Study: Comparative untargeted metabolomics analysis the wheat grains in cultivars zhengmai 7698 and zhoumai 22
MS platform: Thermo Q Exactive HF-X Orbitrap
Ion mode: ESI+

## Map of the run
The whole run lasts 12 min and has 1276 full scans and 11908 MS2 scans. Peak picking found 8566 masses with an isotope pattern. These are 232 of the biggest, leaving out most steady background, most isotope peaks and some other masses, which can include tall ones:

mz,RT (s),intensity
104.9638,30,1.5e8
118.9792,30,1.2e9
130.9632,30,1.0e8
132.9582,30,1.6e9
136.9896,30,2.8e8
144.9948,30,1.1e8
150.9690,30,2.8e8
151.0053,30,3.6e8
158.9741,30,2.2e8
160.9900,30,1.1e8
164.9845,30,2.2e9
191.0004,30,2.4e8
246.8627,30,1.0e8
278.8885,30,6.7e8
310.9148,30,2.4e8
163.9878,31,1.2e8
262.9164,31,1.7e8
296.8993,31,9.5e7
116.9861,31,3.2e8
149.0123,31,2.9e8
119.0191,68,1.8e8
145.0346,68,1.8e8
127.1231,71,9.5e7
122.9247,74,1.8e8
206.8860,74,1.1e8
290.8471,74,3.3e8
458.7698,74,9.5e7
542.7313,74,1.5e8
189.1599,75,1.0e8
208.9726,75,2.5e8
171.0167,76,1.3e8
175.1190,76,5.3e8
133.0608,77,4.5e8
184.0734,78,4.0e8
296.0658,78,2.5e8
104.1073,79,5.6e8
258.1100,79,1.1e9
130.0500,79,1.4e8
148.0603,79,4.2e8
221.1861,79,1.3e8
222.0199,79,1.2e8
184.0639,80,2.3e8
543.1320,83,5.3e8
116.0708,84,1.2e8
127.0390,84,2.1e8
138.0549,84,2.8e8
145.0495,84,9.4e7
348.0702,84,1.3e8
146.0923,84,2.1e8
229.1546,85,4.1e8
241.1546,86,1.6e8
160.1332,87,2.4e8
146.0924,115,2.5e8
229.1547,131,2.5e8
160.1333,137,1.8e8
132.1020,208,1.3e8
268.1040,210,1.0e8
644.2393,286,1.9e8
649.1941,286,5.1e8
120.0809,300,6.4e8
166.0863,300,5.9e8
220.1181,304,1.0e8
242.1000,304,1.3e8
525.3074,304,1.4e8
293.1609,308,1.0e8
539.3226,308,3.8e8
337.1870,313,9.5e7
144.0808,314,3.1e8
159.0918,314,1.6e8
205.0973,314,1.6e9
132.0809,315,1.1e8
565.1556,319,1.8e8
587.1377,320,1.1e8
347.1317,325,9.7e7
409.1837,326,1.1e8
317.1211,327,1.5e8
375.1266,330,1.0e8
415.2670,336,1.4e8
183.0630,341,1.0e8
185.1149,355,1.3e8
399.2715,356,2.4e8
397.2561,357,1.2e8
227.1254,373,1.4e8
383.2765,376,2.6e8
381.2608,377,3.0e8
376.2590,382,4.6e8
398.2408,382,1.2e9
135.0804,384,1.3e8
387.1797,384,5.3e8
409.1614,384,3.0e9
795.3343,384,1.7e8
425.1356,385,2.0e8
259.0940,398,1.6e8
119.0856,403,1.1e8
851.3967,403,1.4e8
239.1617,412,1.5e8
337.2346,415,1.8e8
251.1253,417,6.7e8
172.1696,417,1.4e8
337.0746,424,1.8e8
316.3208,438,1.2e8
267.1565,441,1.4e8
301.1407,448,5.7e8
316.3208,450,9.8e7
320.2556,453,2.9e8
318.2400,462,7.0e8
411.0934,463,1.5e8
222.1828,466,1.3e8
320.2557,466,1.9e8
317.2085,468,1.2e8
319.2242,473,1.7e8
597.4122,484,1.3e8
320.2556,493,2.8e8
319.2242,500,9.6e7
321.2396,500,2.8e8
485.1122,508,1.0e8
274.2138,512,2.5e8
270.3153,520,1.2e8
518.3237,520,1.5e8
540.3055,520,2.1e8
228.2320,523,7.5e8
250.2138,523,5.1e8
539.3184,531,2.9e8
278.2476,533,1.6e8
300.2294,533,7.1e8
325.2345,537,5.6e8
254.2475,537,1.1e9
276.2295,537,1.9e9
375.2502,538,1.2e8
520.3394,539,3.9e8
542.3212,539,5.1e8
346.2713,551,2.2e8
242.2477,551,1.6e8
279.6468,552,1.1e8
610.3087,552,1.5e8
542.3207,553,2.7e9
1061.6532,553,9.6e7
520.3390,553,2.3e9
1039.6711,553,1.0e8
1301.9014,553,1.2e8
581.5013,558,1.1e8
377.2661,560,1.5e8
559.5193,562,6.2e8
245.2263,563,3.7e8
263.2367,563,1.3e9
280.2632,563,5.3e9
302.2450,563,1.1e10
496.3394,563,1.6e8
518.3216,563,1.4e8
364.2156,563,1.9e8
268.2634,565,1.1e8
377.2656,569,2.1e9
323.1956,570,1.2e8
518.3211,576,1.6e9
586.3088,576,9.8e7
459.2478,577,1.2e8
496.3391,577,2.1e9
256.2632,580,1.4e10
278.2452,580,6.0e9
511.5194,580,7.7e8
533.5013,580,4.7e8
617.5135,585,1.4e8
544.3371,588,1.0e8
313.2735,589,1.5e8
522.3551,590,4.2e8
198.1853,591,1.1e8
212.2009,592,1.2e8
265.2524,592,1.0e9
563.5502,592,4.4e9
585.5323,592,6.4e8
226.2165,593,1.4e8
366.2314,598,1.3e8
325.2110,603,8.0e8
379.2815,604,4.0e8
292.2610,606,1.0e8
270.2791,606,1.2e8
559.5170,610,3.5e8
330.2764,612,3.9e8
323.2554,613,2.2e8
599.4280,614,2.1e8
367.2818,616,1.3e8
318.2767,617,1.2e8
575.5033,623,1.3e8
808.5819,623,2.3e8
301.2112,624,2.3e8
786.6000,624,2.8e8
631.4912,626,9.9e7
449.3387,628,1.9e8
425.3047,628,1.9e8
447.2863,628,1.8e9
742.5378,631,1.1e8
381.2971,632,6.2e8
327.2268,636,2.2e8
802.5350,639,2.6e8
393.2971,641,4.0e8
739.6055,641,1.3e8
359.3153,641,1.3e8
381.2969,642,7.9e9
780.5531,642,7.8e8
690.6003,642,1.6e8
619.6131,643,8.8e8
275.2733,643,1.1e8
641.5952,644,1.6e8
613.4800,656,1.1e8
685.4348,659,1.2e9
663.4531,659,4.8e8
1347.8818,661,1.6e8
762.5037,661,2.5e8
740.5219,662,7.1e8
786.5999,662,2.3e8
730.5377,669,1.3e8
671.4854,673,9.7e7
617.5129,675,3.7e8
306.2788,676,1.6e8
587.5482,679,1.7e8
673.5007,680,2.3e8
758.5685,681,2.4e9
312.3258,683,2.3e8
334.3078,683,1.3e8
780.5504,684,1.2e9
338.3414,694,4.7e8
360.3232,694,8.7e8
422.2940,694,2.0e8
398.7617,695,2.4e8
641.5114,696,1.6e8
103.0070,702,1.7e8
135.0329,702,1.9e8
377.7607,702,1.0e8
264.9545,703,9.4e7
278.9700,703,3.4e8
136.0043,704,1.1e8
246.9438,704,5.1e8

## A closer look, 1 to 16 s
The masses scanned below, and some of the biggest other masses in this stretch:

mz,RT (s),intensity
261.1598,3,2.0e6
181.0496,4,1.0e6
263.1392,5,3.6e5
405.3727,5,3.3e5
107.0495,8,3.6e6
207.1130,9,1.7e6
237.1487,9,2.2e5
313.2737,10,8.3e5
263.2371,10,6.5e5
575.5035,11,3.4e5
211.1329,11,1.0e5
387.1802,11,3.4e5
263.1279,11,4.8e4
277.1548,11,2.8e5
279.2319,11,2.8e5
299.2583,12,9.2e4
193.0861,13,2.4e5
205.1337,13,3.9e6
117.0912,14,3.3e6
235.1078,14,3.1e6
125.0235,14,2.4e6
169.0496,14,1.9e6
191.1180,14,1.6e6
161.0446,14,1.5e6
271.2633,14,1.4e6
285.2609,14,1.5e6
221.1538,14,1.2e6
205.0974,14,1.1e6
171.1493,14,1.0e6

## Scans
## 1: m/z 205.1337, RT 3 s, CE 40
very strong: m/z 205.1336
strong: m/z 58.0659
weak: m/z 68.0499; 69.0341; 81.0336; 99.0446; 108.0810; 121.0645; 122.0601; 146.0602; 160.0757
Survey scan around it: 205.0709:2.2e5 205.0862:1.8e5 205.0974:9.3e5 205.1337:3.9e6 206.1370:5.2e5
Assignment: Ion C12H17N2O+, likely [M+H]+ of C12H16N2O; structure open. (p = 0.91).
Structure candidates for C12H16N2O [M+H]+, most likely first:
- N-Methylcytisine, CN1CC2CC(C1)c1cccc(=O)n1C2: 0.48
- none of these: 0.52
Assigned peaks:
- m/z 205.1336 C12H17N2O+ (precursor)
- m/z 146.0602 C9H8NO+
- m/z 58.0659 C3H8N+

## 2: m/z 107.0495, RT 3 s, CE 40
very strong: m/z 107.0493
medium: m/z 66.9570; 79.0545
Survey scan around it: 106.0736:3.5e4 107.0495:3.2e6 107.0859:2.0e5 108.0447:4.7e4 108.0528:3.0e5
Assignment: Ion formula C7H7O+; adduct and structure open. This scan alone may not settle the call. (p = 0.90).
Assigned peaks:
- m/z 107.0493 C7H7O+ (precursor)
- m/z 79.0545 C6H7+

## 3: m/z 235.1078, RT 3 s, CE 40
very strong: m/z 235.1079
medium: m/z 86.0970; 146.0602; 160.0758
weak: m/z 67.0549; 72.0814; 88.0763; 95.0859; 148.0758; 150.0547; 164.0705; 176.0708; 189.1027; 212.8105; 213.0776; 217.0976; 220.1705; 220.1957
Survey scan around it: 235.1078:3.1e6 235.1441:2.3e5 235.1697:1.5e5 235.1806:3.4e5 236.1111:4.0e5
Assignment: Ion C12H15N2O3+, likely [M+H]+ of C12H14N2O3; structure open. (p = 0.88).
Structure candidates for C12H14N2O3 [M+H]+, most likely first:
- O=C(CO)NCCc1c[nH]c2ccc(O)cc12 (in silico): 0.05
- O=C(O)N1CC2CC(C1)c1cccc(=O)n1C2 (in silico): 0.03
- O=C(O)C1NCC2CC1Cn1c2cccc1=O (in silico): 0.03
- none of these: 0.89
Assigned peaks:
- m/z 235.1079 C12H15N2O3+ (precursor)
- m/z 217.0976 C12H13N2O2+
- m/z 189.1027 C11H13N2O+
- m/z 176.0708 C10H10NO2+
- m/z 160.0758 C10H10NO+
- m/z 150.0547 C8H8NO2+
- m/z 148.0758 C9H10NO+
- m/z 146.0602 C9H8NO+
- m/z 88.0763 C4H10NO+
- m/z 72.0814 C4H10N+

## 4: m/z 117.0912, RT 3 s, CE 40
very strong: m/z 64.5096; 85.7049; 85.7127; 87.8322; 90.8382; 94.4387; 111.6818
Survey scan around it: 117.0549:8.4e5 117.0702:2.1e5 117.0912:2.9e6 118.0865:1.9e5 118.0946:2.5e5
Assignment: Tentative composition C6H13O2+. This scan alone may not settle the call. Much of the strong signal is not assigned to this ion.

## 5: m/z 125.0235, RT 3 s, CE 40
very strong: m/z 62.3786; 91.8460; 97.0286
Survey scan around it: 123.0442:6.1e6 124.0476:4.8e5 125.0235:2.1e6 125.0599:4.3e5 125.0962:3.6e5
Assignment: Ion formula C6H5O3+; adduct and structure open. Possibly formed in the source. Much of the strong signal is not assigned to this ion.

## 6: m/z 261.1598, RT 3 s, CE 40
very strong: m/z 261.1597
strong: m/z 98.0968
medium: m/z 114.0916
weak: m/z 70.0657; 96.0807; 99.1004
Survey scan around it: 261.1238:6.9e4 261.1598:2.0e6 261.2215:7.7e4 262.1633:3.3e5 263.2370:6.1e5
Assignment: Ion formula C15H21N2O2+; adduct and structure open. (p = 1.00).
Assigned peaks:
- m/z 261.1597 C15H21N2O2+ (precursor)
- m/z 114.0916 C6H12NO+
- m/z 98.0968 C6H12N+

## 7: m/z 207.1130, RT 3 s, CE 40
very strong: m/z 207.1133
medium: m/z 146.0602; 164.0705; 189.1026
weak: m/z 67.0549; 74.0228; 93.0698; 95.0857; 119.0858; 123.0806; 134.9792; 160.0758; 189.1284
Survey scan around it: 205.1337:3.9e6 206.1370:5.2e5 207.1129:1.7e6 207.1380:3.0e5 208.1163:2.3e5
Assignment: Ion C11H15N2O2+, likely [M+H]+ of C11H14N2O2; structure open. (p = 0.98).
Assigned peaks:
- m/z 207.1133 C11H15N2O2+ (precursor)
- m/z 189.1026 C11H13N2O+
- m/z 164.0705 C9H10NO2+
- m/z 160.0758 C10H10NO+
- m/z 146.0602 C9H8NO+
- m/z 123.0806 C8H11O+
- m/z 119.0858 C9H11+
- m/z 95.0857 C7H11+
- m/z 93.0698 C7H9+
- m/z 67.0549 C5H7+

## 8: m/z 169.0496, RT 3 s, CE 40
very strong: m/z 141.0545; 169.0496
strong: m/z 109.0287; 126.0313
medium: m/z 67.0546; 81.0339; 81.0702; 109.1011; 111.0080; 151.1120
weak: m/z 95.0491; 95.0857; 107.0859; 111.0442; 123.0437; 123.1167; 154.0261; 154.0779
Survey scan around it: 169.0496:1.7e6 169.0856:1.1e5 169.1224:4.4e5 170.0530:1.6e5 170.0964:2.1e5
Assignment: Ion C8H9O4+, likely [M+H]+ of C8H8O4; structure open. (p = 0.82).
Assigned peaks:
- m/z 169.0496 C8H9O4+ (precursor)
- m/z 141.0545 C7H9O3+
- m/z 126.0313 C6H6O3+•
- m/z 111.0442 C6H7O2+
- m/z 111.0080 C5H3O3+
- m/z 109.0287 C6H5O2+
- m/z 95.0491 C6H7O+
- m/z 81.0702 C6H9+
- m/z 81.0339 C5H5O+
- m/z 67.0546 C5H7+

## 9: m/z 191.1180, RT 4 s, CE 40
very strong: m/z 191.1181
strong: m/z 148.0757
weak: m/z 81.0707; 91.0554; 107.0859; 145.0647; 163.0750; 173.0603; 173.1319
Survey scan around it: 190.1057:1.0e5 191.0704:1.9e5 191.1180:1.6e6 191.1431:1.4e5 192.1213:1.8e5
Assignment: Ion formula C11H15N2O+; adduct and structure open. (p = 1.00). Likely class: Lupin alkaloids. Possibly formed in the source.
Assigned peaks:
- m/z 191.1181 C11H15N2O+ (precursor)
- m/z 148.0757 C9H10NO+
- m/z 145.0647 C10H9O+
- m/z 107.0859 C8H11+

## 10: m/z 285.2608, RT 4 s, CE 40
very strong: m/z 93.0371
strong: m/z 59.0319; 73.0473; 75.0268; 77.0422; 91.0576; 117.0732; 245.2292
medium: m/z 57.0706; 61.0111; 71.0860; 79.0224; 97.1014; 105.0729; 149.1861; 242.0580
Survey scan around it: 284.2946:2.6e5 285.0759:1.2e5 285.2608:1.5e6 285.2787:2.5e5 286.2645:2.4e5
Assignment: Low-mass fragments fit 97.1014 C7H13+, 71.0860 C5H11+, 57.0706 C4H9+. Formula: undetermined. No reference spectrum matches.

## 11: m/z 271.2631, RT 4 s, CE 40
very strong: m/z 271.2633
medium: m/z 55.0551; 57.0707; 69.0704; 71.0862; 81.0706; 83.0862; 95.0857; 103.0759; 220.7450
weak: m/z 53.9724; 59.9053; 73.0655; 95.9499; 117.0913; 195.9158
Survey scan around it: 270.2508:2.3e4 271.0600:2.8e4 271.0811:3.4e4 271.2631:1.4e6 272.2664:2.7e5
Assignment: Ion C17H35O2+, likely [M+H]+ of C17H34O2; structure open. (p = 0.93). Likely class: Fatty Acyls.
Assigned peaks:
- m/z 271.2633 C17H35O2+ (precursor)
- m/z 117.0913 C6H13O2+
- m/z 103.0759 C5H11O2+
- m/z 95.0857 C7H11+
- m/z 83.0862 C6H11+
- m/z 81.0706 C6H9+
- m/z 73.0655 C4H9O+
- m/z 71.0862 C5H11+
- m/z 69.0704 C5H9+
- m/z 57.0707 C4H9+
- m/z 55.0551 C4H7+

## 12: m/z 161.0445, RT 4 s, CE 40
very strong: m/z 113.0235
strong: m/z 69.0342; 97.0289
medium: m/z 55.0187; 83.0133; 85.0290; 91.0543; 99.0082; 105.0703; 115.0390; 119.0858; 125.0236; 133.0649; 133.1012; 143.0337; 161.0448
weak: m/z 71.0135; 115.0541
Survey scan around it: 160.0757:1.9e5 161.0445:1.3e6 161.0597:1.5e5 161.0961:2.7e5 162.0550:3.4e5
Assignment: Ion formula C6H9O5+; adduct and structure open. (p = 1.00).
Structure candidates, most likely first:
- Glucono-1,5-lactone, O=C1OC(CO)C(O)C(O)C1O as [M+H-H2O]+: 0.23
- ribo-Hexos-3-ulose, O=CC(O)C(=O)C(O)C(O)CO as [M+H-H2O]+: 0.11
- 3-dehydrolevoglucosan, O=C1C(O)C2COC(O2)C1O as [M+H]+: 0.09
- Gluconic acid, O=C(O)C(O)C(O)C(O)C(O)CO as [M+H-2H2O]+: 0.05
- none of these: 0.52
Assigned peaks:
- m/z 161.0448 C6H9O5+ (precursor)
- m/z 143.0337 C6H7O4+
- m/z 125.0236 C6H5O3+
- m/z 115.0390 C5H7O3+
- m/z 113.0235 C5H5O3+
- m/z 99.0082 C4H3O3+
- m/z 97.0289 C5H5O2+
- m/z 85.0290 C4H5O2+
- m/z 83.0133 C4H3O2+
- m/z 71.0135 C3H3O2+
- m/z 69.0342 C4H5O+
- m/z 55.0187 C3H3O+

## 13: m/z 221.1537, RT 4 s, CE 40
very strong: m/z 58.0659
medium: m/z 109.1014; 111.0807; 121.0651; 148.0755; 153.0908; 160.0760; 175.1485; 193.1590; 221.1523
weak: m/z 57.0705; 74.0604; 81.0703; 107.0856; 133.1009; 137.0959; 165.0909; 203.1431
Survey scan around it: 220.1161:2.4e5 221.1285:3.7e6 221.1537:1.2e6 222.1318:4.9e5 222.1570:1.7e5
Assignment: Tentative composition C14H21O2+. The spectrum may be mixed.

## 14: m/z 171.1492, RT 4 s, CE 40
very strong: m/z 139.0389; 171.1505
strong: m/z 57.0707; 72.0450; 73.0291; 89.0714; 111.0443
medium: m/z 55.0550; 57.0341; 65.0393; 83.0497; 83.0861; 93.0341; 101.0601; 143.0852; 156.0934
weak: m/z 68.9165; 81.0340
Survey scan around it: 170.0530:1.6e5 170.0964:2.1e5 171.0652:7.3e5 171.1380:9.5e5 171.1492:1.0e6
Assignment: Tentative composition C9H19N2O+. The spectrum may be mixed.

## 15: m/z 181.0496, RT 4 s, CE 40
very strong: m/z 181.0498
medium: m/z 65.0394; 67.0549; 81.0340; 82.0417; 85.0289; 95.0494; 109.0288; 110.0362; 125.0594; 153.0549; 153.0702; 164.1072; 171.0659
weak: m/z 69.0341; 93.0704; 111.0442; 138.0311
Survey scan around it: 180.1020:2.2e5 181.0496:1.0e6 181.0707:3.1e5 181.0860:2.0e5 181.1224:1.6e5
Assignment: Ion formula C9H9O4+; adduct and structure open. (p = 1.00).
Assigned peaks:
- m/z 181.0498 C9H9O4+ (precursor)
- m/z 153.0549 C8H9O3+
- m/z 138.0311 C7H6O3+•
- m/z 125.0594 C7H9O2+
- m/z 111.0442 C6H7O2+
- m/z 110.0362 C6H6O2+•
- m/z 109.0288 C6H5O2+
- m/z 95.0494 C6H7O+
- m/z 93.0704 C7H9+
- m/z 85.0289 C4H5O2+
- m/z 81.0340 C5H5O+
- m/z 69.0341 C4H5O+
- m/z 67.0549 C5H7+
- m/z 65.0394 C5H5+

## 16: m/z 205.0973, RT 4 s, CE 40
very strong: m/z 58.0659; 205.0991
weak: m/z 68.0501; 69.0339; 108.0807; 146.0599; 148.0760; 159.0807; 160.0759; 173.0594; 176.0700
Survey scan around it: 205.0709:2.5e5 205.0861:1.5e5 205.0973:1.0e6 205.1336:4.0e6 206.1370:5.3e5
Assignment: Ion formula C11H13N2O2+; adduct and structure open. (p = 0.95).
Assigned peaks:
- m/z 205.0991 C11H13N2O2+ (precursor)
- m/z 58.0659 C3H8N+

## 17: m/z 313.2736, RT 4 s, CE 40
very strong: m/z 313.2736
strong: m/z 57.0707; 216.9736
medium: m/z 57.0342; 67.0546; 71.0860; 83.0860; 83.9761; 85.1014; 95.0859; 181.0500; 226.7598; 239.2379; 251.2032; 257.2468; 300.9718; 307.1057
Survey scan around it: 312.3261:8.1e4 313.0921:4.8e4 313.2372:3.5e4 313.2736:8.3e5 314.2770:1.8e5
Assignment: Ion formula C19H37O3+; adduct and structure open.

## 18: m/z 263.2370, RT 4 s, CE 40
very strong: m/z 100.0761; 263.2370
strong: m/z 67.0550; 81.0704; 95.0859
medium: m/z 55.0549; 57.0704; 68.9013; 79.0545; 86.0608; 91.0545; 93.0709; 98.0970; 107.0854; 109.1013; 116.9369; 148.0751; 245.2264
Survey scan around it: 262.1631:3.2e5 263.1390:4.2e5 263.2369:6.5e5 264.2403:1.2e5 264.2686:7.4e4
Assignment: Ion formula C18H31O+; adduct and structure open. (p = 0.99) The spectrum may be mixed.
Assigned peaks:
- m/z 263.2370 C18H31O+ (precursor)
- m/z 245.2264 C18H29+
- m/z 109.1013 C8H13+
- m/z 107.0854 C8H11+
- m/z 95.0859 C7H11+
- m/z 93.0709 C7H9+
- m/z 91.0545 C7H7+
- m/z 81.0704 C6H9+
- m/z 79.0545 C6H7+
- m/z 67.0550 C5H7+
- m/z 57.0704 C4H9+
- m/z 55.0549 C4H7+

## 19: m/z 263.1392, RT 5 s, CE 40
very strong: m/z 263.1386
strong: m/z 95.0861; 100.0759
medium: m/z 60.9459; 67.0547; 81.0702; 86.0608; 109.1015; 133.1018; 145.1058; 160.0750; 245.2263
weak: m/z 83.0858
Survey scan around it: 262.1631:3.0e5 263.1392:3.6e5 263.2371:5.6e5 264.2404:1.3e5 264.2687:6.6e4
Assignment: Ion C14H19N2O3+, likely [M+H]+ of C14H18N2O3; structure open. This scan alone may not settle the call. (p = 0.72) The spectrum may be mixed.
Assigned peaks:
- m/z 263.1386 C14H19N2O3+ (precursor)
- m/z 133.1018 C10H13+
- m/z 109.1015 C8H13+
- m/z 100.0759 C5H10NO+
- m/z 95.0861 C7H11+
- m/z 86.0608 C4H8NO+
- m/z 83.0858 C6H11+
- m/z 81.0702 C6H9+
- m/z 67.0547 C5H7+

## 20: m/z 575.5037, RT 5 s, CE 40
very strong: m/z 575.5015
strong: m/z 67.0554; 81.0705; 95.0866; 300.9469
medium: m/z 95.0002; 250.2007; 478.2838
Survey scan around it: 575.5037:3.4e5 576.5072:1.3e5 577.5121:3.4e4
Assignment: Tentative composition C37H67O4+.

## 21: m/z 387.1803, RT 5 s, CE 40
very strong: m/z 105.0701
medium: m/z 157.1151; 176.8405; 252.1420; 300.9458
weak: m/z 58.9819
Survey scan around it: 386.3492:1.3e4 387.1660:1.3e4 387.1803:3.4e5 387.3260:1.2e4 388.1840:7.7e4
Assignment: Tentative composition C22H27O6+. This scan alone may not settle the call. (p = 0.72).
Structure candidates for C22H26O6 [M+H]+, most likely first:
- Cc1ccc(C2OC3COC(c4ccc(C)cc4)OC3C(C(O)CO)O2)cc1: 0.29
- none of these: 0.71
Assigned peaks:
- m/z 105.0701 C8H9+

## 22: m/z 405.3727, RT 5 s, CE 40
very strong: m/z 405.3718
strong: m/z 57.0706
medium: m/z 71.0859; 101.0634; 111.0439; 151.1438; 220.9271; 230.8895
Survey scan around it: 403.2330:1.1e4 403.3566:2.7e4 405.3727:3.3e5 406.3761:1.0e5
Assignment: Tentative composition C27H49O2+. (p = 0.79).
Structure candidates for C27H52O4 [M+H-2H2O]+, most likely first:
- bis(2-ethylhexyl) undecanedioate, CCCCC(CC)COC(=O)CCCCCCCCCC(=O)OCC(CC)CCCC: 0.12
- none of these: 0.88
Assigned peaks:
- m/z 405.3718 C27H49O2+ (precursor)
- m/z 111.0439 C6H7O2+
- m/z 71.0859 C5H11+
- m/z 57.0706 C4H9+

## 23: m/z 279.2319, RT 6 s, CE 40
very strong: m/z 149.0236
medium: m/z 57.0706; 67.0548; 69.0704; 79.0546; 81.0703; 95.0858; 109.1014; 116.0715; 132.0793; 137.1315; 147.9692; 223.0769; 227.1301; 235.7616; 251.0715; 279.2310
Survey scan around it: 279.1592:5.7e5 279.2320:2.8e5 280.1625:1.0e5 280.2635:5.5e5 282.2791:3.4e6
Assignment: Ion formula C18H31O2+; adduct and structure open. This scan alone may not settle the call. The spectrum may be mixed.

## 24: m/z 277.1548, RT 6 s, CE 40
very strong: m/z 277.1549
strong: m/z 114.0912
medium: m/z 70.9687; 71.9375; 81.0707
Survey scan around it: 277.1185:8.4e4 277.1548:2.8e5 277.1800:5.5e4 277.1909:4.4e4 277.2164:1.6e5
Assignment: Tentative composition C15H21N2O3+. This scan alone may not settle the call. (p = 0.83) The spectrum may be mixed.
Assigned peaks:
- m/z 277.1549 C15H21N2O3+ (precursor)
- m/z 114.0912 C6H12NO+
- m/z 81.0707 C6H9+

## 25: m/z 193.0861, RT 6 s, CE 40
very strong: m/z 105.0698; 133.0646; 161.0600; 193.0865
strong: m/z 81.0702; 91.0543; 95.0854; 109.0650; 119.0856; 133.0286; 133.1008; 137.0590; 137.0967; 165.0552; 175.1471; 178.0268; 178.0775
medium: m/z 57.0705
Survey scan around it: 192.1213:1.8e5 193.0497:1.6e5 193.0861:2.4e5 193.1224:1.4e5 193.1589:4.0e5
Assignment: Ion formula C11H13O3+; adduct and structure open. (p = 1.00). Likely class: Phenols.
Structure candidates for C11H14O4 [M+H-H2O]+, most likely first:
- Sinapyl alcohol, COc1cc(C=CCO)cc(OC)c1O: 0.31
- none of these: 0.69
Assigned peaks:
- m/z 193.0865 C11H13O3+ (precursor)
- m/z 165.0552 C9H9O3+
- m/z 161.0600 C10H9O2+
- m/z 137.0967 C9H13O+
- m/z 133.0646 C9H9O+
- m/z 133.0286 C8H5O2+
- m/z 119.0856 C9H11+
- m/z 109.0650 C7H9O+
- m/z 105.0698 C8H9+
- m/z 95.0854 C7H11+
- m/z 91.0543 C7H7+
- m/z 81.0702 C6H9+
- m/z 57.0705 C4H9+

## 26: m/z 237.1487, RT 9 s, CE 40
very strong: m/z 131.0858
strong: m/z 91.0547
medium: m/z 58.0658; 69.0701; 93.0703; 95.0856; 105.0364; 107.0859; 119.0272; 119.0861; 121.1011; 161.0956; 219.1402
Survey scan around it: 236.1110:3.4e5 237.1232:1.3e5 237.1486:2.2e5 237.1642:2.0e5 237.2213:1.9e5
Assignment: Ion C14H21O3+, likely [M+H]+ of C14H20O3; structure open. (p = 0.83) The spectrum may be mixed.
Assigned peaks:
- m/z 161.0956 C11H13O+
- m/z 131.0858 C10H11+
- m/z 121.1011 C9H13+
- m/z 119.0861 C9H11+
- m/z 107.0859 C8H11+
- m/z 95.0856 C7H11+
- m/z 93.0703 C7H9+
- m/z 91.0547 C7H7+
- m/z 69.0701 C5H9+

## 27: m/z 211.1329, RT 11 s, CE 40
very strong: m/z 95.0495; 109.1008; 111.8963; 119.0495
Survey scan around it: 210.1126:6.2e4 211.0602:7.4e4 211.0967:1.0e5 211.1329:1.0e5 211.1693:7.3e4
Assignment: Tentative composition C12H19O3+. Much of the strong signal is not assigned to this ion. The spectrum may be mixed.

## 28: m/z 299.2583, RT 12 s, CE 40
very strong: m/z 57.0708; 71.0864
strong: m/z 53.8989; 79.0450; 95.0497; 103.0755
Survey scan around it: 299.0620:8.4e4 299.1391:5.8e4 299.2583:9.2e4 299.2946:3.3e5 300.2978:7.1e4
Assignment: Ion formula C18H35O3+; adduct and structure open. (p = 0.95).
Assigned peaks:
- m/z 103.0755 C5H11O2+
- m/z 95.0497 C6H7O+
- m/z 71.0864 C5H11+
- m/z 57.0708 C4H9+

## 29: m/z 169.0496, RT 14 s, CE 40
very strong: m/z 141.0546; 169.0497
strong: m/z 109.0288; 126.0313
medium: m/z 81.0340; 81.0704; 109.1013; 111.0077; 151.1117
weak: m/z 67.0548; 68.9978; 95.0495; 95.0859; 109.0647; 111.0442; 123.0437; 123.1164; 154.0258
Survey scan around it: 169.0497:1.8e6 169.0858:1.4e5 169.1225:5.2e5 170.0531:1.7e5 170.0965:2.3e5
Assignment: Ion C8H9O4+, likely [M+H]+ of C8H8O4; structure open. (p = 0.82).
Assigned peaks:
- m/z 169.0497 C8H9O4+ (precursor)
- m/z 141.0546 C7H9O3+
- m/z 126.0313 C6H6O3+•
- m/z 111.0442 C6H7O2+
- m/z 111.0077 C5H3O3+
- m/z 109.0288 C6H5O2+
- m/z 95.0495 C6H7O+
- m/z 81.0704 C6H9+
- m/z 81.0340 C5H5O+
- m/z 67.0548 C5H7+

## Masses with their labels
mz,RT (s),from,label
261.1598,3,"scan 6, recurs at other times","C15H21N2O2+ (perhaps background, or a peak's tail)"
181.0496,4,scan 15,C9H9O4+
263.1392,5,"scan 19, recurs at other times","probably C14H18N2O3 [M+H]+ (the spectrum may be mixed) (perhaps background, or a peak's tail)"
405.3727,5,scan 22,tentatively C27H49O2+
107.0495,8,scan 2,probably C7H7O+
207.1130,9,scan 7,probably C11H14N2O2 [M+H]+
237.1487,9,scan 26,probably C14H20O3 [M+H]+ (the spectrum may be mixed)
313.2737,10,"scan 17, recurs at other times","probably C19H37O3+ (perhaps background, or a peak's tail)"
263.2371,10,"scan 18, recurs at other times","C18H31O+ (the spectrum may be mixed) (perhaps background, or a peak's tail)"
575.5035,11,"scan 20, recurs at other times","tentatively C37H67O4+ (perhaps background, or a peak's tail)"
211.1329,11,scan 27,tentatively C12H19O3+ (the spectrum may be mixed)
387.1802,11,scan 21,tentatively C22H27O6+
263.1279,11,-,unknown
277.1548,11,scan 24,tentatively C15H21N2O3+ (the spectrum may be mixed)
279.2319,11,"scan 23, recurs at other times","probably C18H31O2+ (the spectrum may be mixed) (perhaps background, or a peak's tail)"
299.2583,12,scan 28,C18H35O3+
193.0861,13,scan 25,C11H13O3+
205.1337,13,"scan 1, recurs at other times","probably C12H16N2O [M+H]+ (perhaps background, or a peak's tail)"
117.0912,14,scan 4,tentatively C6H13O2+ (the spectrum may be mixed)
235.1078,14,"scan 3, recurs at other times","probably C12H14N2O3 [M+H]+ (perhaps background, or a peak's tail)"
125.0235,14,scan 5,probably C6H5O3+ (the spectrum may be mixed)
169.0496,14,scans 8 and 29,probably C8H8O4 [M+H]+
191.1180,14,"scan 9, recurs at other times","C11H15N2O+ (perhaps background, or a peak's tail)"
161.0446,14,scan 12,C6H9O5+
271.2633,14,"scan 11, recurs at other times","probably C17H34O2 [M+H]+ (perhaps background, or a peak's tail)"
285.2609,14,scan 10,unknown
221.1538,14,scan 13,tentatively C14H21O2+ (the spectrum may be mixed)
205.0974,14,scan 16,C11H13N2O2+
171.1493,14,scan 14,tentatively C9H19N2O+ (the spectrum may be mixed)